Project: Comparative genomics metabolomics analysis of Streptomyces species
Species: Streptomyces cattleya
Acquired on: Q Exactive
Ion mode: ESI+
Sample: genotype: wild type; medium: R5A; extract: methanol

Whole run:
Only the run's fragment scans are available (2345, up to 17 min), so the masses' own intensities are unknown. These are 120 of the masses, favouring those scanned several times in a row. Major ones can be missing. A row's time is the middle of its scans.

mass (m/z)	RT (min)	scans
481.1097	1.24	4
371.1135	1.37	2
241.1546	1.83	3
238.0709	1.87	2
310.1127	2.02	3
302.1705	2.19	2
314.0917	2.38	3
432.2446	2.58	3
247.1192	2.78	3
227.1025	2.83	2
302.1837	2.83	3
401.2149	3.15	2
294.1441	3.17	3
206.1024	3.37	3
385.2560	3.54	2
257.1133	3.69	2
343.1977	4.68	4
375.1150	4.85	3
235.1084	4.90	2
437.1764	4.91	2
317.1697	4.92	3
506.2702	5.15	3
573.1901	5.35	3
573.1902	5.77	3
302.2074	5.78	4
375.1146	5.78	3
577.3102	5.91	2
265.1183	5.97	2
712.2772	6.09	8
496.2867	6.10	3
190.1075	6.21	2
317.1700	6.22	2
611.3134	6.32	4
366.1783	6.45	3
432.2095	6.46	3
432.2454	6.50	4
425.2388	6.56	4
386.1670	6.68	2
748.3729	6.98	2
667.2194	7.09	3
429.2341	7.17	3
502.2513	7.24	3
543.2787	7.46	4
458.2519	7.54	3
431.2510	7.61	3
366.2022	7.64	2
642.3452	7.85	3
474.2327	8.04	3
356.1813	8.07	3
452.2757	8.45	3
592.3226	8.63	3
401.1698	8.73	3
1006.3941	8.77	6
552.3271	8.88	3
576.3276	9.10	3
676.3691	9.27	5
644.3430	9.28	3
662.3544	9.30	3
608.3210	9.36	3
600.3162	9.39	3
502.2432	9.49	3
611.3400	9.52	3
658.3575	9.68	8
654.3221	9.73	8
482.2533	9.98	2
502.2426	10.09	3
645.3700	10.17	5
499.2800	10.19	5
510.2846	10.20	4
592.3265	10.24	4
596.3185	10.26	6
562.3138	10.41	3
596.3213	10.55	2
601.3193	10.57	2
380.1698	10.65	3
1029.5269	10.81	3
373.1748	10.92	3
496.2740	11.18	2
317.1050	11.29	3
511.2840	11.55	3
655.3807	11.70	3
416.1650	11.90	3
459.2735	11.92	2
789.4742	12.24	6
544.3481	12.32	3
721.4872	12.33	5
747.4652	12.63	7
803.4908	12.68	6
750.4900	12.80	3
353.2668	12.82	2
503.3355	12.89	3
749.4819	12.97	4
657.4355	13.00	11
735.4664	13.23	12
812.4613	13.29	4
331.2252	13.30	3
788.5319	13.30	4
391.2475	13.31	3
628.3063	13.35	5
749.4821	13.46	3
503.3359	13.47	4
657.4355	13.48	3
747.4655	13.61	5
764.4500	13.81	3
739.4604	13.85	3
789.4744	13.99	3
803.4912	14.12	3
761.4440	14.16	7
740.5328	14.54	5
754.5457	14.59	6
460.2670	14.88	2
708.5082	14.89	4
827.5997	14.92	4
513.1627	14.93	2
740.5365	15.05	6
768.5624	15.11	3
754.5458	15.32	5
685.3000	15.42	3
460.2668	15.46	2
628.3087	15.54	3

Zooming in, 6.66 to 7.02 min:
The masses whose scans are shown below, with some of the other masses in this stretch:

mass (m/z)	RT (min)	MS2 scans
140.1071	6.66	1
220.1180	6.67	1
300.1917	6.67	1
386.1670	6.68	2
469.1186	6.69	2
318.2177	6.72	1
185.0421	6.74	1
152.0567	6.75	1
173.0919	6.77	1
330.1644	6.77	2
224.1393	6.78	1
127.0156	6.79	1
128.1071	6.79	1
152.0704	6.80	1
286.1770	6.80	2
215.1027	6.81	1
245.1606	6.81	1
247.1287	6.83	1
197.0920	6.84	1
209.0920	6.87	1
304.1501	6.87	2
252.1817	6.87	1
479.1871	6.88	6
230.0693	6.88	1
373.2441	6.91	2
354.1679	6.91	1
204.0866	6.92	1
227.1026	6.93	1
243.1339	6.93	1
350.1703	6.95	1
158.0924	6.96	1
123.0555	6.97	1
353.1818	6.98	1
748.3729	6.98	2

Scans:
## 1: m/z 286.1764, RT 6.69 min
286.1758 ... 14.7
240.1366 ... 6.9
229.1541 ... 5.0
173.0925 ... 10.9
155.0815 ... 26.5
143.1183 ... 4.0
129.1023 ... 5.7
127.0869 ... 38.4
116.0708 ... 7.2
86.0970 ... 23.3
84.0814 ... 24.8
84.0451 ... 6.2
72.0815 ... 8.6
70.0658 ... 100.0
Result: C13H24N3O4+; most likely C13H23N3O4 as [M+H]+. No structure assigned. Estimated probability 0.97.
Peak formulas, by exact mass: 286.1758 = C13H24N3O4+ (precursor) | 229.1541 = C11H21N2O3+ | 173.0925 = C7H13N2O3+ | 155.0815 = C7H11N2O2+ | 143.1183 = C7H15N2O+ | 129.1023 = C6H13N2O+ | 127.0869 = C6H11N2O+ | 116.0708 = C5H10NO2+ | 86.0970 = C5H12N+ | 84.0814 = C5H10N+ | 84.0451 = C4H6NO+ | 72.0815 = C4H10N+ | 70.0658 = C4H8N+
Structure candidates for C13H23N3O4 [M+H]+, most likely first: Gly-Pro-Ile, CCC(C)C(NC(=O)C1CCCN1C(=O)CN)C(=O)O, p=15% | Gly-Pro-Leu, CC(C)CC(NC(=O)C1CCCN1C(=O)CN)C(=O)O, p=10% | other, p=75%

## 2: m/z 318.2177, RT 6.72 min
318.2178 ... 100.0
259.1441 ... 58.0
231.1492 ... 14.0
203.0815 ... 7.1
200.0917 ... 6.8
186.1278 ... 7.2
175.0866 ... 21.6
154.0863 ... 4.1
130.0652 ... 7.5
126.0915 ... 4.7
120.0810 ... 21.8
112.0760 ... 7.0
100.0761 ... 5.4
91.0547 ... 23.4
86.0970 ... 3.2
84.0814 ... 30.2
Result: Losses from the precursor: C3H9N to 259.1441. Tentative formulas, best first: C18H28N3O2+, score 0.58. Top candidate: [M+H]+ of C18H27N3O2. Under C18H28N3O2+: assigned product ions: 259.1441 C15H19N2O2+, 231.1492 C14H19N2O+, 203.0815 C11H11N2O2+, 186.1278 C13H16N+, 175.0866 C10H11N2O+, 154.0863 C8H12NO2+, 130.0652 C9H8N+, 126.0915 C7H12NO+, 120.0810 C8H10N+, 112.0760 C6H10NO+, 100.0761 C5H10NO+, 91.0547 C7H7+, 86.0970 C5H12N+, 84.0814 C5H10N+. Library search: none.

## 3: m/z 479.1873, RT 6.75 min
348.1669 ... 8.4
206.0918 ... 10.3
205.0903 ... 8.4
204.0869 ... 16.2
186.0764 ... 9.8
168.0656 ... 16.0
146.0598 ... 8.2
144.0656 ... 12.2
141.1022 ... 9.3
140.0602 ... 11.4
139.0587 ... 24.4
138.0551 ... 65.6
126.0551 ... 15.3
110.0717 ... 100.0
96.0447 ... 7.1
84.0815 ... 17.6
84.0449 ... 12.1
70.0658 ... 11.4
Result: C19H31N2O12+; most likely C19H30N2O12 as [M+H]+. No structure assigned. Estimated probability 0.76.
Peak formulas, by exact mass: 348.1669 = C15H26NO8+ | 204.0869 = C8H14NO5+ | 186.0764 = C8H12NO4+ | 168.0656 = C8H10NO3+ | 146.0598 = C9H8NO+ | 144.0656 = C6H10NO3+ | 141.1022 = C7H13N2O+ | 138.0551 = C7H8NO2+ | 126.0551 = C6H8NO2+ | 96.0447 = C5H6NO+ | 84.0815 = C5H10N+ | 84.0449 = C4H6NO+ | 70.0658 = C4H8N+

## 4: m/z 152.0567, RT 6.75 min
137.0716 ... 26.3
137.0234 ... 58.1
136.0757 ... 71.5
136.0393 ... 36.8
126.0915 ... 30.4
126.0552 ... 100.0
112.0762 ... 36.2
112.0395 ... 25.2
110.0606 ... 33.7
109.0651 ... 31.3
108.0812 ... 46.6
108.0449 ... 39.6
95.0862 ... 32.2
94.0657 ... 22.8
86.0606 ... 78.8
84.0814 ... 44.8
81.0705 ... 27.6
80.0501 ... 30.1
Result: Ion formula C5H6N5O+; adduct and structure open. This scan alone may not settle the call. Much of the strong signal is not assigned to this ion.

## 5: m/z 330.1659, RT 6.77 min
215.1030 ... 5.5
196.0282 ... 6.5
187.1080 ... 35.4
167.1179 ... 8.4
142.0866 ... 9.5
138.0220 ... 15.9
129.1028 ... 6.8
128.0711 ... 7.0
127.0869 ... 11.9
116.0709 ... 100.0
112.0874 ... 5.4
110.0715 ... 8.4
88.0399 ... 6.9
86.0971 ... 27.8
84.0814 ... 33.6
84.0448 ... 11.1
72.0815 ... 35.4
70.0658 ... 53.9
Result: Tentative composition C14H24N3O6+. Another ion of the same compound would help confirm this. Estimated probability 0.73.
Peak formulas, by exact mass: 215.1030 = C9H15N2O4+ | 187.1080 = C8H15N2O3+ | 167.1179 = C9H15N2O+ | 142.0866 = C7H12NO2+ | 129.1028 = C6H13N2O+ | 128.0711 = C6H10NO2+ | 127.0869 = C6H11N2O+ | 116.0709 = C5H10NO2+ | 112.0874 = C5H10N3+ | 110.0715 = C5H8N3+ | 88.0399 = C3H6NO2+ | 86.0971 = C5H12N+ | 84.0814 = C5H10N+ | 84.0448 = C4H6NO+ | 72.0815 = C4H10N+ | 70.0658 = C4H8N+

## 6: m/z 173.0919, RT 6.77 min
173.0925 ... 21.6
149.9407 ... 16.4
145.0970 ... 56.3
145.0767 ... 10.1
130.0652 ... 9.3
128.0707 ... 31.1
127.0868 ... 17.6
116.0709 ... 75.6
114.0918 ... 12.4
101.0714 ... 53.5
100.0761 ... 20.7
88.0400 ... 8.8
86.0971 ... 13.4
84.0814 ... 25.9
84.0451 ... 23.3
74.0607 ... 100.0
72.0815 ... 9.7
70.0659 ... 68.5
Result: Ion formula C7H13N2O3+; adduct and structure open. Estimated probability 1.00.
Peak formulas, by exact mass: 173.0925 = C7H13N2O3+ (precursor) | 145.0970 = C6H13N2O2+ | 128.0707 = C6H10NO2+ | 127.0868 = C6H11N2O+ | 116.0709 = C5H10NO2+ | 114.0918 = C6H12NO+ | 101.0714 = C4H9N2O+ | 100.0761 = C5H10NO+ | 88.0400 = C3H6NO2+ | 86.0971 = C5H12N+ | 84.0814 = C5H10N+ | 84.0451 = C4H6NO+ | 74.0607 = C3H8NO+ | 72.0815 = C4H10N+ | 70.0659 = C4H8N+

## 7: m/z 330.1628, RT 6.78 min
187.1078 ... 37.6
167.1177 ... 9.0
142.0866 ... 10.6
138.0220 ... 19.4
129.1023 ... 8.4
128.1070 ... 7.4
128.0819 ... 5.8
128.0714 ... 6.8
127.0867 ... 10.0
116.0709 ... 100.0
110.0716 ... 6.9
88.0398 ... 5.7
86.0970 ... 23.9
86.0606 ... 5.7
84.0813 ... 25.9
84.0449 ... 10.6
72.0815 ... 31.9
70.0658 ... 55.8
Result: Low-mass fragments fit 167.1177 C9H15N2O+, 142.0866 C7H12NO2+, 129.1023 C6H13N2O+, 128.1070 C7H14NO+, 128.0819 C5H10N3O+, 127.0867 C6H11N2O+, 116.0709 C5H10NO2+, 110.0716 C5H8N3+, 88.0398 C3H6NO2+, 86.0970 C5H12N+, 86.0606 C4H8NO+, 84.0813 C5H10N+, 84.0449 C4H6NO+. No confident formula. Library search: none.

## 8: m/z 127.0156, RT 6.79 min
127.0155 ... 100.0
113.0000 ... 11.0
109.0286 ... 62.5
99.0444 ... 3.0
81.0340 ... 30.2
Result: Ion formula C2H8O4P+; adduct and structure open.

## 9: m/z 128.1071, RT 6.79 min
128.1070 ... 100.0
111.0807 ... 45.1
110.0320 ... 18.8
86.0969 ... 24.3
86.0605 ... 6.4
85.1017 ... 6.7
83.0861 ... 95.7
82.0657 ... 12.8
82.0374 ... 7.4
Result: Ion formula C7H14NO+; adduct and structure open. Estimated probability 1.00.
Peak formulas, by exact mass: 128.1070 = C7H14NO+ (precursor) | 111.0807 = C7H11O+ | 86.0969 = C5H12N+ | 86.0605 = C4H8NO+ | 85.1017 = C6H13+ | 83.0861 = C6H11+ | 82.0657 = C5H8N+

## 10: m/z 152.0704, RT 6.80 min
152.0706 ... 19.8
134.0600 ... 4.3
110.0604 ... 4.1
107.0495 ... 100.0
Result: Ion formula C8H10NO2+; adduct and structure open. Estimated probability 1.00.
Peak formulas, by exact mass: 152.0706 = C8H10NO2+ (precursor) | 134.0600 = C8H8NO+ | 110.0604 = C6H8NO+ | 107.0495 = C7H7O+

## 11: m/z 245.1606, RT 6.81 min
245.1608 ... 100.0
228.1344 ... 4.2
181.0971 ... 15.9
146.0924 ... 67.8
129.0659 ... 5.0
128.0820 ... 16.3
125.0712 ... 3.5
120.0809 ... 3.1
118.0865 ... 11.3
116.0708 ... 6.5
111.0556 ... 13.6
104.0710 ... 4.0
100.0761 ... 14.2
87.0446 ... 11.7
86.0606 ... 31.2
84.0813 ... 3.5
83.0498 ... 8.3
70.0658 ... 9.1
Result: C10H21N4O3+; most likely C10H20N4O3 as [M+H]+. No structure assigned. Estimated probability 0.91.
Peak formulas, by exact mass: 245.1608 = C10H21N4O3+ (precursor) | 228.1344 = C10H18N3O3+ | 181.0971 = C9H13N2O2+ | 146.0924 = C5H12N3O2+ | 129.0659 = C5H9N2O2+ | 128.0820 = C5H10N3O+ | 125.0712 = C6H9N2O+ | 120.0809 = C8H10N+ | 118.0865 = C5H12NO2+ | 116.0708 = C5H10NO2+ | 111.0556 = C5H7N2O+ | 104.0710 = C4H10NO2+ | 100.0761 = C5H10NO+ | 87.0446 = C4H7O2+ | 86.0606 = C4H8NO+ | 84.0813 = C5H10N+ | 83.0498 = C5H7O+ | 70.0658 = C4H8N+

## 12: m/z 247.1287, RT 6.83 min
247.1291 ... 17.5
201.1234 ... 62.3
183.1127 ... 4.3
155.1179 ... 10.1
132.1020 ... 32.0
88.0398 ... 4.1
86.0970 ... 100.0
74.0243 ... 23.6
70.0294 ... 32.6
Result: C10H19N2O5+; most likely C10H18N2O5 as [M+H]+. No structure assigned. Estimated probability 0.99.
Peak formulas, by exact mass: 247.1291 = C10H19N2O5+ (precursor) | 201.1234 = C9H17N2O3+ | 183.1127 = C9H15N2O2+ | 155.1179 = C8H15N2O+ | 132.1020 = C6H14NO2+ | 88.0398 = C3H6NO2+ | 86.0970 = C5H12N+ | 74.0243 = C2H4NO2+ | 70.0294 = C3H4NO+
Structure candidates for C10H18N2O5 [M+H]+, most likely first: beta-Aspartylleucine, CC(C)CC(NC(=O)CC(N)C(=O)O)C(=O)O, p=37% | Asp-Ile, CCC(C)C(NC(=O)C(N)CC(=O)O)C(=O)O, p=3% | other, p=60%

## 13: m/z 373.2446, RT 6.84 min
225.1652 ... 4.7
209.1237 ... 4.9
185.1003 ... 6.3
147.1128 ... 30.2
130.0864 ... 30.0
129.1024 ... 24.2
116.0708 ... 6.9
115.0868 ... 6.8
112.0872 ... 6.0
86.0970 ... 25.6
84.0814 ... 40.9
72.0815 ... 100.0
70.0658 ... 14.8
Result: C17H33N4O5+; most likely C17H32N4O5 as [M+H]+. No structure assigned. Estimated probability 0.88.
Peak formulas, by exact mass: 147.1128 = C6H15N2O2+ | 130.0864 = C6H12NO2+ | 129.1024 = C6H13N2O+ | 116.0708 = C5H10NO2+ | 115.0868 = C5H11N2O+ | 112.0872 = C5H10N3+ | 86.0970 = C5H12N+ | 84.0814 = C5H10N+ | 72.0815 = C4H10N+ | 70.0658 = C4H8N+

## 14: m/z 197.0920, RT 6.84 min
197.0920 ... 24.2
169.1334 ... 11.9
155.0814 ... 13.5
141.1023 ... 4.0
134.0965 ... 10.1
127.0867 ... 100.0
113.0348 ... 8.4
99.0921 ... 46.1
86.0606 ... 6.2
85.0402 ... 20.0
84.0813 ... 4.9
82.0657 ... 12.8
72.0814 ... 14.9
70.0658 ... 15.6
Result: Ion formula C9H13N2O3+; adduct and structure open. Estimated probability 1.00.
Peak formulas, by exact mass: 197.0920 = C9H13N2O3+ (precursor) | 155.0814 = C7H11N2O2+ | 141.1023 = C7H13N2O+ | 127.0867 = C6H11N2O+ | 113.0348 = C4H5N2O2+ | 99.0921 = C5H11N2+ | 86.0606 = C4H8NO+ | 85.0402 = C3H5N2O+ | 84.0813 = C5H10N+ | 82.0657 = C5H8N+ | 72.0814 = C4H10N+ | 70.0658 = C4H8N+

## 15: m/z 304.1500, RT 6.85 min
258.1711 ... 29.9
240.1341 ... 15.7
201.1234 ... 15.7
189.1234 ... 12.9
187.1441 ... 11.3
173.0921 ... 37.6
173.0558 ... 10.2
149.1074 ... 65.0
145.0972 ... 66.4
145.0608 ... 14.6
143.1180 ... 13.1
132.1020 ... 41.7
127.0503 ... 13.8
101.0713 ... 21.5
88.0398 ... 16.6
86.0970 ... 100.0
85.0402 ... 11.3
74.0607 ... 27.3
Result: C12H22N3O6+; most likely C12H21N3O6 as [M+H]+. No structure assigned. Estimated probability 0.98.
Peak formulas, by exact mass: 240.1341 = C11H18N3O3+ | 201.1234 = C9H17N2O3+ | 189.1234 = C8H17N2O3+ | 187.1441 = C9H19N2O2+ | 173.0921 = C7H13N2O3+ | 173.0558 = C6H9N2O4+ | 149.1074 = C9H13N2+ | 145.0972 = C6H13N2O2+ | 145.0608 = C5H9N2O3+ | 143.1180 = C7H15N2O+ | 132.1020 = C6H14NO2+ | 127.0503 = C5H7N2O2+ | 101.0713 = C4H9N2O+ | 88.0398 = C3H6NO2+ | 86.0970 = C5H12N+ | 85.0402 = C3H5N2O+ | 74.0607 = C3H8NO+

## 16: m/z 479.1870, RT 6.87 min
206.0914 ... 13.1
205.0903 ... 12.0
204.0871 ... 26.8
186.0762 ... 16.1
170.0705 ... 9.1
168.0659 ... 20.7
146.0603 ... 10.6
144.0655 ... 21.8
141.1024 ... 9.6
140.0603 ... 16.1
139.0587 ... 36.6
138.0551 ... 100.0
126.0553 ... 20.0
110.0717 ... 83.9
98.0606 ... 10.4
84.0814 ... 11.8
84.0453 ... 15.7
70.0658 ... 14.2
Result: Likely (NAG)(NAM)-None, CC(=O)NC1C(OC2C(CO)OC(O)C(NC(C)=O)C2OC(C)C(=O)O)OC(CO)C(O)C1O or a close isomer (C19H32N2O13, [M+H-H2O]+). Estimated probability 0.74.
Peak formulas, by exact mass: 204.0871 = C8H14NO5+ | 186.0762 = C8H12NO4+ | 168.0659 = C8H10NO3+ | 146.0603 = C9H8NO+ | 144.0655 = C6H10NO3+ | 141.1024 = C7H13N2O+ | 138.0551 = C7H8NO2+ | 126.0553 = C6H8NO2+ | 98.0606 = C5H8NO+ | 84.0814 = C5H10N+ | 84.0453 = C4H6NO+ | 70.0658 = C4H8N+
Structure candidates, most likely first: (NAG)(NAM)-None, CC(=O)NC1C(OC2C(CO)OC(O)C(NC(C)=O)C2OC(C)C(=O)O)OC(CO)C(O)C1O as [M+H-H2O]+, p=7% | (NAG)(anNAM)-None, CC(=O)NC1C(OC2C3COC(O3)C(NC(C)=O)C2OC(C)C(=O)O)OC(CO)C(O)C1O as [M+H]+, p=4% | other, p=89%

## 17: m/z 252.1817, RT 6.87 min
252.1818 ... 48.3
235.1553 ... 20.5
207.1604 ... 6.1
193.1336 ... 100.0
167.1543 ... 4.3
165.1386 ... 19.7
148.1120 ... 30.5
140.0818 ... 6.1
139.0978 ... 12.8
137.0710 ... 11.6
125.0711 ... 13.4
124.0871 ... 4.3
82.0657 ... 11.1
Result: Tentative composition C12H22N5O+. Estimated probability 0.67.
Peak formulas, by exact mass: 252.1818 = C12H22N5O+ (precursor) | 235.1553 = C12H19N4O+ | 207.1604 = C11H19N4+ | 193.1336 = C11H17N2O+ | 167.1543 = C10H19N2+ | 165.1386 = C10H17N2+ | 148.1120 = C10H14N+ | 140.0818 = C6H10N3O+ | 139.0978 = C6H11N4+ | 137.0710 = C7H9N2O+ | 125.0711 = C6H9N2O+ | 124.0871 = C6H10N3+ | 82.0657 = C5H8N+
Structure candidates for C12H21N5O [M+H]+, most likely first: Arglecin, CC(C)Cc1ncc(CCCNC(=N)N)[nH]c1=O, p=9% | CC(C)C1C(=O)C(CCCNC(=N)N)=NC=C1N, p=9% | other, p=82%

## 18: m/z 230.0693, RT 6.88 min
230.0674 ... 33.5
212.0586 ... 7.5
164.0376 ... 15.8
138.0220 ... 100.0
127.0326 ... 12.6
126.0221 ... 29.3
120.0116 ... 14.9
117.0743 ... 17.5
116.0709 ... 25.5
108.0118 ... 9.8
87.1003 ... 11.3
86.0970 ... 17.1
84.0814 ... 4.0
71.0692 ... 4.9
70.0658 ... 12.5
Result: C6H15NO6S, [M+H]+: TES or an isomer (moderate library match). C(CO)(CO)(CO)NCCS(=O)(=O)O.
Peak formulas, by exact mass: 230.0674 = C6H16NO6S+ (precursor) | 212.0586 = C6H14NO5S+ | 164.0376 = C5H10NO3S+ | 138.0220 = C3H8NO3S+ | 126.0221 = C2H8NO3S+ | 120.0116 = C3H6NO2S+ | 108.0118 = C2H6NO2S+

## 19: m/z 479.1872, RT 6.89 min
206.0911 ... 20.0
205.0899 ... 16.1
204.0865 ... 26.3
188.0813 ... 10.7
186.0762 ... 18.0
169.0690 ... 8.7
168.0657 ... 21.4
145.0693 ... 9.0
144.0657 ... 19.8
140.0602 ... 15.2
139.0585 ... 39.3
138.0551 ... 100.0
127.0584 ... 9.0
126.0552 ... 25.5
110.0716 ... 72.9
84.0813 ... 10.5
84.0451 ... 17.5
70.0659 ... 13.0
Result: Likely (NAG)(NAM)-None, CC(=O)NC1C(OC2C(CO)OC(O)C(NC(C)=O)C2OC(C)C(=O)O)OC(CO)C(O)C1O or a close isomer (C19H32N2O13, [M+H-H2O]+). Estimated probability 0.75.
Peak formulas, by exact mass: 205.0899 = C15H11N+• | 204.0865 = C8H14NO5+ | 186.0762 = C8H12NO4+ | 168.0657 = C8H10NO3+ | 144.0657 = C6H10NO3+ | 138.0551 = C7H8NO2+ | 126.0552 = C6H8NO2+ | 84.0813 = C5H10N+ | 84.0451 = C4H6NO+ | 70.0659 = C4H8N+
Structure candidates, most likely first: (NAG)(NAM)-None, CC(=O)NC1C(OC2C(CO)OC(O)C(NC(C)=O)C2OC(C)C(=O)O)OC(CO)C(O)C1O as [M+H-H2O]+, p=7% | (NAG)(anNAM)-None, CC(=O)NC1C(OC2C3COC(O3)C(NC(C)=O)C2OC(C)C(=O)O)OC(CO)C(O)C1O as [M+H]+, p=4% | other, p=89%

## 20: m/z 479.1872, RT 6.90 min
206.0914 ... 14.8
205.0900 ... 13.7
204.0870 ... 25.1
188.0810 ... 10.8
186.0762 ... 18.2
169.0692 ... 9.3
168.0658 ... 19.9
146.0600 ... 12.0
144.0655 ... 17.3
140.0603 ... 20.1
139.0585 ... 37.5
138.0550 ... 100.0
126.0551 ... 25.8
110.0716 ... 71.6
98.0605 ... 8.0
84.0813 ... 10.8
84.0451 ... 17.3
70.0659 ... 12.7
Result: Likely (NAG)(NAM)-None, CC(=O)NC1C(OC2C(CO)OC(O)C(NC(C)=O)C2OC(C)C(=O)O)OC(CO)C(O)C1O or a close isomer (C19H32N2O13, [M+H-H2O]+). Estimated probability 0.75.
Peak formulas, by exact mass: 204.0870 = C8H14NO5+ | 186.0762 = C8H12NO4+ | 168.0658 = C8H10NO3+ | 146.0600 = C9H8NO+ | 144.0655 = C6H10NO3+ | 138.0550 = C7H8NO2+ | 126.0551 = C6H8NO2+ | 98.0605 = C5H8NO+ | 84.0813 = C5H10N+ | 84.0451 = C4H6NO+ | 70.0659 = C4H8N+
Structure candidates, most likely first: (NAG)(NAM)-None, CC(=O)NC1C(OC2C(CO)OC(O)C(NC(C)=O)C2OC(C)C(=O)O)OC(CO)C(O)C1O as [M+H-H2O]+, p=7% | (NAG)(anNAM)-None, CC(=O)NC1C(OC2C3COC(O3)C(NC(C)=O)C2OC(C)C(=O)O)OC(CO)C(O)C1O as [M+H]+, p=4% | other, p=89%

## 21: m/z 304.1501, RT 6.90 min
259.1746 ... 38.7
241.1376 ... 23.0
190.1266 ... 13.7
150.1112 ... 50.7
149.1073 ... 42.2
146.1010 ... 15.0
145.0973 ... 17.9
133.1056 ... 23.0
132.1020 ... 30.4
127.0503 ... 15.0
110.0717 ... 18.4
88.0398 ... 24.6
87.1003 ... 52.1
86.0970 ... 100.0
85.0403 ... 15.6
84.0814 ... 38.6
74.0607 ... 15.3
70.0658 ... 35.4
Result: Tentative composition C12H22N3O6+. Estimated probability 0.60.
Peak formulas, by exact mass: 149.1073 = C9H13N2+ | 145.0973 = C6H13N2O2+ | 132.1020 = C6H14NO2+ | 127.0503 = C5H7N2O2+ | 110.0717 = C5H8N3+ | 88.0398 = C3H6NO2+ | 86.0970 = C5H12N+ | 85.0403 = C3H5N2O+ | 84.0814 = C5H10N+ | 74.0607 = C3H8NO+ | 70.0658 = C4H8N+
Structure candidates for C12H21N3O6 [M+H]+, most likely first: Asp-Gly-Ile, CCC(C)C(NC(=O)CNC(=O)C(N)CC(=O)O)C(=O)O, p=14% | Gly-Asp-Ile, CCC(C)C(NC(=O)C(CC(=O)O)NC(=O)CN)C(=O)O, p=9% | Asp-Gly-Leu, CC(C)CC(NC(=O)CNC(=O)C(N)CC(=O)O)C(=O)O, p=6% | Gly-Asp-Leu, CC(C)CC(NC(=O)C(CC(=O)O)NC(=O)CN)C(=O)O, p=4% | other, p=67%

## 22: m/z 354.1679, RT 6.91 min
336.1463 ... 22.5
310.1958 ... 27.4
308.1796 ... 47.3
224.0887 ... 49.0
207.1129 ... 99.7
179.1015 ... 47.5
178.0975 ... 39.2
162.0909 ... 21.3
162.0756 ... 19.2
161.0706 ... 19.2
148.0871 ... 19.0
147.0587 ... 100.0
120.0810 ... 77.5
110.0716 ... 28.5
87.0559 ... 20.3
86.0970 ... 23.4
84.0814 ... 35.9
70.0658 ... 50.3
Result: Low-mass fragments fit 148.0871 C8H10N3+, 120.0810 C8H10N+, 110.0716 C5H8N3+, 87.0559 C3H7N2O+, 86.0970 C5H12N+, 84.0814 C5H10N+. No confident formula. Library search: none.

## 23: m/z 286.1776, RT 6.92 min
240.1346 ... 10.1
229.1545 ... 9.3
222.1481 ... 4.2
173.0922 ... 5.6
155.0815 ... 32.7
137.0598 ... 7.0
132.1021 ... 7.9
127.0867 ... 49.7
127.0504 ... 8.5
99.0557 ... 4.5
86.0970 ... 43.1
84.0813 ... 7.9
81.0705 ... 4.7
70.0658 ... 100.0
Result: Low-mass fragments fit 173.0922 C7H13N2O3+, 155.0815 C7H11N2O2+, 137.0598 C8H9O2+, 132.1021 C6H14NO2+, 127.0867 C6H11N2O+, 127.0504 C5H7N2O2+, 86.0970 C5H12N+, 84.0813 C5H10N+. No confident formula. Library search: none.

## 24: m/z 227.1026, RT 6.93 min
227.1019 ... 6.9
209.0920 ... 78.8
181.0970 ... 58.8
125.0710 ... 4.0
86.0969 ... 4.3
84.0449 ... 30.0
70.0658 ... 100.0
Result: C10H15N2O4+; most likely C10H14N2O4 as [M+H]+. No structure assigned. Estimated probability 0.97.
Peak formulas, by exact mass: 227.1019 = C10H15N2O4+ (precursor) | 209.0920 = C10H13N2O3+ | 181.0970 = C9H13N2O2+ | 125.0710 = C6H9N2O+ | 86.0969 = C5H12N+ | 84.0449 = C4H6NO+ | 70.0658 = C4H8N+
Structure candidates for C10H14N2O4 [M+H]+, most likely first: Cyclo(Pro-Glu), O=C(O)CCC1NC(=O)C2CCCN2C1=O, p=58% | CC(C(=O)O)N1CC(=O)N2CCCC2C1=O, p=4% | other, p=38%

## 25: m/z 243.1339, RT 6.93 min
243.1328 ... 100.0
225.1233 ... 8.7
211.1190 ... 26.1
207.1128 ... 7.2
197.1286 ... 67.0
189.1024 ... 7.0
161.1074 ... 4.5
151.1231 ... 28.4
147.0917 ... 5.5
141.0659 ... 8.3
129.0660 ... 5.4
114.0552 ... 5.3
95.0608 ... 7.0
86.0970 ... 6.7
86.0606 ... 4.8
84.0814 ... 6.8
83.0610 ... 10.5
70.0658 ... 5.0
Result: Losses from the precursor: H2O to 225.1233, 2 H2O to 207.1128, CH2O2 to 197.1286, 3 H2O to 189.1024. Low-mass fragments fit 151.1231 C9H15N2+, 141.0659 C6H9N2O2+, 129.0660 C5H9N2O2+, 114.0552 C5H8NO2+, 95.0608 C5H7N2+, 86.0970 C5H12N+, 86.0606 C4H8NO+, 84.0814 C5H10N+, 83.0610 C4H7N2+. No confident formula. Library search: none.

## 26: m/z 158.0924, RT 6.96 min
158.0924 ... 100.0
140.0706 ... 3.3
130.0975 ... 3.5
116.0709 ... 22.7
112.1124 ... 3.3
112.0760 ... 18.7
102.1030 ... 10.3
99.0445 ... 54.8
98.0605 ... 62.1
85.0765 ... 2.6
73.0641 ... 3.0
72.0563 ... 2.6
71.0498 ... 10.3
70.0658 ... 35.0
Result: Ion formula C6H12N3O2+; adduct and structure open. Estimated probability 0.99.
Peak formulas, by exact mass: 158.0924 = C6H12N3O2+ (precursor) | 130.0975 = C5H12N3O+ | 116.0709 = C5H10NO2+ | 102.1030 = C4H12N3+ | 99.0445 = C5H7O2+ | 98.0605 = C5H8NO+ | 85.0765 = C4H9N2+ | 73.0641 = C4H9O+ | 71.0498 = C4H7O+ | 70.0658 = C4H8N+

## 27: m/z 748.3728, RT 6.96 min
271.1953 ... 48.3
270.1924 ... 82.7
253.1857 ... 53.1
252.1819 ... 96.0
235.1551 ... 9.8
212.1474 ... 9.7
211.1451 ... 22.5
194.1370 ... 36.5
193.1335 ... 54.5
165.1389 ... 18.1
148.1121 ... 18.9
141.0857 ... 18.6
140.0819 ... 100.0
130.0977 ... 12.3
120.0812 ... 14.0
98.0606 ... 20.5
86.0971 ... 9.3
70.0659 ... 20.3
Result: Tentative formulas, best first: C38H48F2N9O5+, score 0.86. Top candidate: [M+H]+ of C38H47F2N9O5. Under C38H48F2N9O5+: assigned ions: 271.1953 C10H25F2N4O2+, 270.1924 C12H24N5O2+, 193.1335 C11H17N2O+, 165.1389 C10H17N2+, 148.1121 C10H14N+, 140.0819 C6H10N3O+, 130.0977 C5H12N3O+, 98.0606 C5H8NO+, 86.0971 C5H12N+, 70.0659 C4H8N+. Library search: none.

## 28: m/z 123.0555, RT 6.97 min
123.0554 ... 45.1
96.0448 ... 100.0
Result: C6H7N2O+; most likely C6H6N2O as [M+H]+. No structure assigned. Estimated probability 0.99.
Peak formulas, by exact mass: 123.0554 = C6H7N2O+ (precursor) | 96.0448 = C5H6NO+
Structure candidates for C6H6N2O [M+H]+, most likely first: Nicotinamide, NC(=O)c1cccnc1, p=25% | Picolinamide, NC(=O)c1ccccn1, p=11% | other, p=64%

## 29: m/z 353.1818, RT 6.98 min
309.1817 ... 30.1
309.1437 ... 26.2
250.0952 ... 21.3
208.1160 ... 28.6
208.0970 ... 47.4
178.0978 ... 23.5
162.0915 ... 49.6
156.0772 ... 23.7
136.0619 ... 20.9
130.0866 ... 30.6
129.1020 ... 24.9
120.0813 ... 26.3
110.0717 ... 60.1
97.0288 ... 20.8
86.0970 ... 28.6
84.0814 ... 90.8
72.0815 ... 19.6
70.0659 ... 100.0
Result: C16H25N4O5+; most likely C16H24N4O5 as [M+H]+. No structure assigned. This scan alone may not settle the call. Estimated probability 0.81.
Peak formulas, by exact mass: 250.0952 = C12H14N2O4+• | 208.0970 = C11H14NO3+ | 178.0978 = C9H12N3O+ | 162.0915 = C10H12NO+ | 156.0772 = C6H10N3O2+ | 130.0866 = C6H12NO2+ | 129.1020 = C6H13N2O+ | 120.0813 = C8H10N+ | 110.0717 = C5H8N3+ | 97.0288 = C5H5O2+ | 86.0970 = C5H12N+ | 84.0814 = C5H10N+ | 72.0815 = C4H10N+ | 70.0659 = C4H8N+

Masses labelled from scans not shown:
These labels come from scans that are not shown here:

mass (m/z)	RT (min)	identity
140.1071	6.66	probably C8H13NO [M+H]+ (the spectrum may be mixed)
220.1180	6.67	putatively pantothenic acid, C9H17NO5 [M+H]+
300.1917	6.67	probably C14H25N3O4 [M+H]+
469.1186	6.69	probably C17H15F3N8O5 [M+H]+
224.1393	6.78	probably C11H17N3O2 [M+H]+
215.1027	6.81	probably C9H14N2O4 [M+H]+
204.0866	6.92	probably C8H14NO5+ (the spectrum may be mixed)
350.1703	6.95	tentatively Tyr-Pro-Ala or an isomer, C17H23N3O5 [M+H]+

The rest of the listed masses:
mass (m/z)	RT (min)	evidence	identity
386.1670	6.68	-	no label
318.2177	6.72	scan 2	no label
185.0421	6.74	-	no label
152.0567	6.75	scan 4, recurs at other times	probably C5H6N5O+ (the spectrum may be mixed) (perhaps background, or a peak's tail)
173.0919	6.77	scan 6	C7H13N2O3+
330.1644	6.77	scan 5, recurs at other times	tentatively C14H24N3O6+ (perhaps background, or a peak's tail)
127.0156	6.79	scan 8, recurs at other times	probably C2H8O4P+ (perhaps background, or a peak's tail)
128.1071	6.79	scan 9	C7H14NO+
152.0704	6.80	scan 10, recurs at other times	C8H10NO2+ (perhaps background, or a peak's tail)
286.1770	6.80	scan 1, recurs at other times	probably C13H23N3O4 [M+H]+ (perhaps background, or a peak's tail)
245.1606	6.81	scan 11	probably C10H20N4O3 [M+H]+
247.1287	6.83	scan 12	probably C10H18N2O5 [M+H]+
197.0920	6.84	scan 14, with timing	probably [M+H-H2O]+ of the molecule that gives 215.1027 (C9H14N2O4)
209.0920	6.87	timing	probably [M+H-H2O]+ of the molecule that gives 227.1026 (C10H14N2O4)
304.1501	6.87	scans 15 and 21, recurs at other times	probably C12H21N3O6 [M+H]+ (perhaps background, or a peak's tail)
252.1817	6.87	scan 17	tentatively C12H22N5O+
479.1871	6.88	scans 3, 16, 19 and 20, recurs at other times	likely (NAG)(NAM)-None or an isomer, C19H32N2O13 [M+H-H2O]+ (perhaps background, or a peak's tail)
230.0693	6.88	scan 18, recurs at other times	tentatively TES or an isomer, C6H15NO6S [M+H]+, usually a lab contaminant (perhaps background, or a peak's tail)
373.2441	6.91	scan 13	probably C17H32N4O5 [M+H]+
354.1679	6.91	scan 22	no label
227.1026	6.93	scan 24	probably C10H14N2O4 [M+H]+
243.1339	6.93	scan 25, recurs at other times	no label (perhaps background, or a peak's tail)
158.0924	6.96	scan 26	C6H12N3O2+
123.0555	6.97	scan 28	probably C6H6N2O [M+H]+
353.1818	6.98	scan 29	probably C16H24N4O5 [M+H]+
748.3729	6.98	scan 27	no label

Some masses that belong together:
- At 6.81 min, 2 masses probably come from one molecule, C9H14N2O4: 215.1027 [M+H]+ and 197.0920 [M+H-H2O]+.
- At 6.93 min, 2 masses probably come from one molecule, C10H14N2O4: 227.1026 [M+H]+ and 209.0920 [M+H-H2O]+.